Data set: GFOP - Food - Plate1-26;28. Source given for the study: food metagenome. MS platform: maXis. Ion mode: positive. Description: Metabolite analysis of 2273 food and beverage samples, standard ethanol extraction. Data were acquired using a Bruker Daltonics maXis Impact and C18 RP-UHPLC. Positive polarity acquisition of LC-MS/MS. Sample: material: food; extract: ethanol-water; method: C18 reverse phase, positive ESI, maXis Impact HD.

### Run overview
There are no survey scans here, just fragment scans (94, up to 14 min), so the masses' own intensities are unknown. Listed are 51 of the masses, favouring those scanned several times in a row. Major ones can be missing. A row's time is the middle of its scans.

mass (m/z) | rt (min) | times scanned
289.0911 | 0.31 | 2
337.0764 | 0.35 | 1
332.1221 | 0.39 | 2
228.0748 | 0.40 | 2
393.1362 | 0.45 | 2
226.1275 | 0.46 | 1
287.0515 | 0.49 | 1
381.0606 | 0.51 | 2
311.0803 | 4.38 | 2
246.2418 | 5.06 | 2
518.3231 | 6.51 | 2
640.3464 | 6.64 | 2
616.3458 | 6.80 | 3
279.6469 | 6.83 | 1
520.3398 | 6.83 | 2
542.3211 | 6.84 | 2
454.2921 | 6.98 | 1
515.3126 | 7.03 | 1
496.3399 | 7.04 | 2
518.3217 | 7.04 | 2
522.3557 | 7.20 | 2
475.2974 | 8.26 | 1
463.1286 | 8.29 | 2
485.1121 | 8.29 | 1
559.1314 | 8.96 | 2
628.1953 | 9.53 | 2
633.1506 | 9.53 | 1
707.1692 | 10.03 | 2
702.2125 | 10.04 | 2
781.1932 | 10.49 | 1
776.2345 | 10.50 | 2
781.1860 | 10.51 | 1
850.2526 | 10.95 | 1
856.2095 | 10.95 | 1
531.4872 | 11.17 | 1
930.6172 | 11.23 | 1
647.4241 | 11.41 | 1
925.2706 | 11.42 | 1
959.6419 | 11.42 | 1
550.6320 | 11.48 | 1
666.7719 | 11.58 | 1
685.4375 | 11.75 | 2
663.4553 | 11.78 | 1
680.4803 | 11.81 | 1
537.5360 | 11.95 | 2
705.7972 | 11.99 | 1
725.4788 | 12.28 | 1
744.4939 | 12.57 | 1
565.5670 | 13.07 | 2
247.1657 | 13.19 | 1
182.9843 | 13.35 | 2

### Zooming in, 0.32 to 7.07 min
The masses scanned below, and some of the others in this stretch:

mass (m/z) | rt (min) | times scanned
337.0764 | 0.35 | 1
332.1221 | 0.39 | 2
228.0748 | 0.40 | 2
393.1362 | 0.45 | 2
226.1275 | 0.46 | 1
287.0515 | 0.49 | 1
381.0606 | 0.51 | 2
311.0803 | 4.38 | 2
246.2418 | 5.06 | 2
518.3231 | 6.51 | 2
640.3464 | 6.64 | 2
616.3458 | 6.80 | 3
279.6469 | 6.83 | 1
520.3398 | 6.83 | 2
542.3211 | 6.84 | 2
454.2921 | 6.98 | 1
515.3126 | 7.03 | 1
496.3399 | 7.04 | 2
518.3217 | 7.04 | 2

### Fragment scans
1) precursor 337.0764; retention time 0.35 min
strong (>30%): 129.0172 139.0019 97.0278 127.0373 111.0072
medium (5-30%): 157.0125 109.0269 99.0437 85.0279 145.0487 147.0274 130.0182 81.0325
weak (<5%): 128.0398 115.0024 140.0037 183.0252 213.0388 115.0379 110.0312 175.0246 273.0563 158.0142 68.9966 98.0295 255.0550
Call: Composition C12H17O11+; not identified further. (p = 0.99).
Peak formulas, by exact mass: 157.0125 C6H5O5+; 147.0274 C5H7O5+; 145.0487 C6H9O4+; 129.0172 C5H5O4+; 127.0373 C6H7O3+; 111.0072 C5H3O3+; 109.0269 C6H5O2+; 99.0437 C5H7O2+; 97.0278 C5H5O2+; 85.0279 C4H5O2+; 81.0325 C5H5O+

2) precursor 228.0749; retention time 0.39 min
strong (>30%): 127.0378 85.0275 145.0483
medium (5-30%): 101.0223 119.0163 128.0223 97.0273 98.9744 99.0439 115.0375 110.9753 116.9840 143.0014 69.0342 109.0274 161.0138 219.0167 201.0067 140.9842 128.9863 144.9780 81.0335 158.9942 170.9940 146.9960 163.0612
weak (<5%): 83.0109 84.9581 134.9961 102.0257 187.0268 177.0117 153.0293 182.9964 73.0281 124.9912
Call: Low-mass fragments fit 99.0439 C5H7O2+, 85.0275 C4H5O2+, 81.0335 C5H5O+.

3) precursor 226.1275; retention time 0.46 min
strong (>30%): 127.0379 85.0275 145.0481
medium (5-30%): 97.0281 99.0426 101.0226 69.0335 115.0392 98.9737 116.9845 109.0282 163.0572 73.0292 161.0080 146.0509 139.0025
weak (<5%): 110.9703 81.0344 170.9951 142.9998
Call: Ion C8H20NO6+, likely [M+NH4]+ of C8H16O6; structure open. (p = 0.99).
Peak formulas, by exact mass: 145.0481 C6H9O4+; 127.0379 C6H7O3+; 115.0392 C5H7O3+; 109.0282 C6H5O2+; 101.0226 C4H5O3+; 99.0426 C5H7O2+; 97.0281 C5H5O2+; 85.0275 C4H5O2+; 69.0335 C4H5O+
Structure candidates for C8H16O6 [M+NH4]+, most likely first: 0.45 Eleutheroside C, CCOC1OC(CO)C(O)C(O)C1O; 0.13 Ethyl beta-d-galactofuranoside, CCOC1OC(C(O)CO)C(O)C1O; 0.42 other

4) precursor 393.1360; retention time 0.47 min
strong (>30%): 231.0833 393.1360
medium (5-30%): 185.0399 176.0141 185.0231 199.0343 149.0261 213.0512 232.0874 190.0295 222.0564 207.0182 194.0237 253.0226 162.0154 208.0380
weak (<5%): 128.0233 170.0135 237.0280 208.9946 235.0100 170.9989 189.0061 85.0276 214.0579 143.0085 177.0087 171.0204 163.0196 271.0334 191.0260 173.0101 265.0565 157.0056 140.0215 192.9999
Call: Ion C14H26NaO11+, likely [M+Na]+ of C14H26O11; structure open. (p = 0.79).
Peak formulas, by exact mass: 393.1360 C14H26NaO11+ (precursor); 231.0833 C8H16NaO6+; 185.0399 C6H10NaO5+

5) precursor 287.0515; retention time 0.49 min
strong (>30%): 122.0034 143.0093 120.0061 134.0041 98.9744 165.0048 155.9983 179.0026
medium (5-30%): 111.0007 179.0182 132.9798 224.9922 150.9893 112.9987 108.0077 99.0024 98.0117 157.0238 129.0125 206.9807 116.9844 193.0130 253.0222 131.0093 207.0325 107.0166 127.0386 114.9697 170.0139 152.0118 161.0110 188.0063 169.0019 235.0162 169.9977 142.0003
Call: Ion C8H11ClF3N4O2+; neutral C8H10ClF3N4O2, RDBE 4; structure open.
Peak formulas, by exact mass: 253.0222 C8H7ClF3N3O+•; 235.0162 C7H6ClF2N4O+; 207.0325 C7H9ClFN2O2+ (loss of CH2F2N2); 188.0063 C5H6ClF3NO+ (loss of C3H5N3O); 179.0182 C3H7ClF3N2O+; 169.0019 C6H5ClF3+; 161.0110 C5H6ClN2O2+; 134.0041 C4H2F2NO2+; 132.9798 C3H2ClN2O2+; 131.0093 C6H2F3+; 116.9844 C3H2ClN2O+; 111.0007 C3H5ClFO+; 99.0024 C5HF2+

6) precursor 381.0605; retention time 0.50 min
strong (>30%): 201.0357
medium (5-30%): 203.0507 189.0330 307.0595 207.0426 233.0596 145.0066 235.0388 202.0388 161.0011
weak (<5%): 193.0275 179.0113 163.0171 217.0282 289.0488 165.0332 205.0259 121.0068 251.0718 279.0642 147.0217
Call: Mass differences fit C2H2O3 to 307.0595. Tentative formulas, best first: C15H18NaO8S+, score 0.17.

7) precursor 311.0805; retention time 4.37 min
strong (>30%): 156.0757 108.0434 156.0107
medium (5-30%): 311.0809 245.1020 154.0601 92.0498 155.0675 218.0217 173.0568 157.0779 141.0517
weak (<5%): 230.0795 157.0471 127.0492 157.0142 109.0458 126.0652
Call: [M+H]+ of C12H14N4O4S, probably Sulfadimethoxine, COc1cc(NS(=O)(=O)c2ccc(N)cc2)nc(OC)n1. (p = 0.79).
Peak formulas, by exact mass: 311.0809 C12H15N4O4S+ (precursor); 245.1020 C12H13N4O2+ (loss of H2O2S); 218.0217 C6H8N3O4S+ (piece *S(=O)(=O)Nc1cc(OC)nc(OC)n1); 156.0757 C6H10N3O2+ (piece *Nc1cc(OC)nc(OC)n1); 156.0107 C6H6NO2S+ (piece *S(=O)(=O)c1ccc(N)cc1); 154.0601 C6H8N3O2+ (piece *Nc1cc(OC)nc(OC)n1); 108.0434 C6H6NO+; 92.0498 C6H6N+ (piece *c1ccc(N)cc1)
Structure candidates for C12H14N4O4S [M+H]+, most likely first: 0.79 Sulfadimethoxine, COc1cc(NS(=O)(=O)c2ccc(N)cc2)nc(OC)n1; 0.09 sulphamoprine, COc1cc(OC)nc(NS(=O)(=O)c2ccc(N)cc2)n1; 0.05 Sulfadoxine, COc1ncnc(NS(=O)(=O)c2ccc(N)cc2)c1OC; 0.07 other

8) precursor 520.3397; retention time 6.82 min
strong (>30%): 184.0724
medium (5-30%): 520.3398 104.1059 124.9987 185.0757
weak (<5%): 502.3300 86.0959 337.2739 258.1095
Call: [M+H]+ of LPC 18:2, C26H50NO7P (rule-based lipid annotation).
Peak formulas, by exact mass: 520.3398 C26H51NO7P+ (precursor); 184.0724 C5H15NO4P+; 124.9987 C2H6O4P+; 104.1059 C5H14NO+

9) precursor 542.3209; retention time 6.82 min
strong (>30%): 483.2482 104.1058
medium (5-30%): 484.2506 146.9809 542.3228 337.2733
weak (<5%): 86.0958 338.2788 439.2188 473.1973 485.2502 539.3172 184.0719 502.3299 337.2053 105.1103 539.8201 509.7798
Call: Comes out with scan 8, and together they fit one molecule, C26H50NO7P, as [M+H]+ there and [M+Na]+ here. The ion is then C26H50NNaO7P+.

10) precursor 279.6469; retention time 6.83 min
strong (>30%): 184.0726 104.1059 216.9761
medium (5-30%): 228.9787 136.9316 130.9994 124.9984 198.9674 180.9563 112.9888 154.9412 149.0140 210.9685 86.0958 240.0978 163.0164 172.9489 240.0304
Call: Unknown.

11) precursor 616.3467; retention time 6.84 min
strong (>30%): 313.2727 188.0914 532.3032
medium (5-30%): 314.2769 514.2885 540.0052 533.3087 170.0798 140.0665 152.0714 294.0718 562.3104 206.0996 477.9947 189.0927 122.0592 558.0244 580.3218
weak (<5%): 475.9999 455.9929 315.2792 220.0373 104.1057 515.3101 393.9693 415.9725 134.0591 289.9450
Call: Ion C27H55NO12P+, likely [M+H]+ of C27H54NO12P; structure open. (p = 0.91). Likely class: Glycerophospholipids.
Peak formulas, by exact mass: 580.3218 C27H51NO10P+ (loss of 2 H2O); 562.3104 C27H49NO9P+ (loss of 3 H2O); 514.2885 C26H45NO7P+; 313.2727 C19H37O3+; 294.0718 C10H17NO7P+; 206.0996 C8H16NO5+; 188.0914 C8H14NO4+; 170.0798 C8H12NO3+; 122.0592 C7H8NO+
Structure candidates for C27H54NO12P [M+H]+, most likely first: 0.41 CCCCCCCCCCCCCCCC(=O)OCC(O)COP(=O)(O)OCCNCC1(O)OCC(O)C(O)C1O; 0.13 CCCCCCCCCCCCCCCC(=O)OC(CO)COP(=O)(O)OCCNCC1(O)OCC(O)C(O)C1O; 0.46 other

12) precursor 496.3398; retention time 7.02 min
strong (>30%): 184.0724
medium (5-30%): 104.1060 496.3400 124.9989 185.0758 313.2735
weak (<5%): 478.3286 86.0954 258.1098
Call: Fragments are those of a lysophosphatidylcholine. Mass fits LPC 16:0, C24H50NO7P, as [M+H]+. Branching and the place of the chain on the backbone are not determined.
Peak formulas, by exact mass: 496.3400 C24H51NO7P+ (precursor); 478.3286 C24H49NO6P+ (loss of H2O); 184.0724 C5H15NO4P+; 124.9989 C2H6O4P+; 104.1060 C5H14NO+

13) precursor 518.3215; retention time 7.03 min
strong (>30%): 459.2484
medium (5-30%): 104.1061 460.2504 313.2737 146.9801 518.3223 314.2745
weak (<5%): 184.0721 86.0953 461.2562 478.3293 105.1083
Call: Appears at about the same time as scan 12, and together they fit one molecule, C24H50NO7P, as [M+H]+ there and [M+Na]+ here. The ion is then C24H50NNaO7P+.

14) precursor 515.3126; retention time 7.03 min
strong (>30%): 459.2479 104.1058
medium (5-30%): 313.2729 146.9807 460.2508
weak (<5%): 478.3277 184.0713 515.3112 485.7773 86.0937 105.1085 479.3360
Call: Mass differences fit C4H8 to 459.2479. Low-mass fragments fit 104.1058 C5H14NO+. Tentative formulas, best first: C29H43N2O6+, score 0.14.

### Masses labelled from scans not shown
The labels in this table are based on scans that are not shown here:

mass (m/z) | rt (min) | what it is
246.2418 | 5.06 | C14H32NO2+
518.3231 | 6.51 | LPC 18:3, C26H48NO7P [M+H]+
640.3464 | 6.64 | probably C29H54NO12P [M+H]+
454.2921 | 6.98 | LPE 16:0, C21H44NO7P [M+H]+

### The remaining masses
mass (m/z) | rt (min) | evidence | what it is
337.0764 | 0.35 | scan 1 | C12H17O11+
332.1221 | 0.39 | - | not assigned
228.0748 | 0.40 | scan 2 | not assigned
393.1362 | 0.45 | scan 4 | probably C14H26O11 [M+Na]+
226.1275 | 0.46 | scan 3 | probably C8H16O6 [M+NH4]+
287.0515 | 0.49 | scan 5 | C8H11ClF3N4O2+
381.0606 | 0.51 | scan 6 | not assigned
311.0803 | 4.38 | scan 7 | likely Sulfadimethoxine, C12H14N4O4S [M+H]+, often an added standard
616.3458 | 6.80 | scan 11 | probably C27H54NO12P [M+H]+
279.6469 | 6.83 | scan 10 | not assigned
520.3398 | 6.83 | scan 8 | LPC 18:2, C26H50NO7P [M+H]+
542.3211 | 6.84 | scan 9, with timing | probably [M+Na]+ of the molecule that gives 520.3398 (LPC 18:2)
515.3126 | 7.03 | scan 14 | not assigned
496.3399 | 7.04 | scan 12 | LPC 16:0, C24H50NO7P [M+H]+
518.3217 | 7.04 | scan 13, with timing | probably [M+Na]+ of the molecule that gives 496.3399 (LPC 16:0)

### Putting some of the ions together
- At 6.83 min, 2 masses probably come from one molecule, LPC 18:2 (C26H50NO7P): 520.3398 [M+H]+ and 542.3211 [M+Na]+.
- At 7.04 min, 2 masses probably come from one molecule, LPC 16:0 (C24H50NO7P): 496.3399 [M+H]+ and 518.3217 [M+Na]+.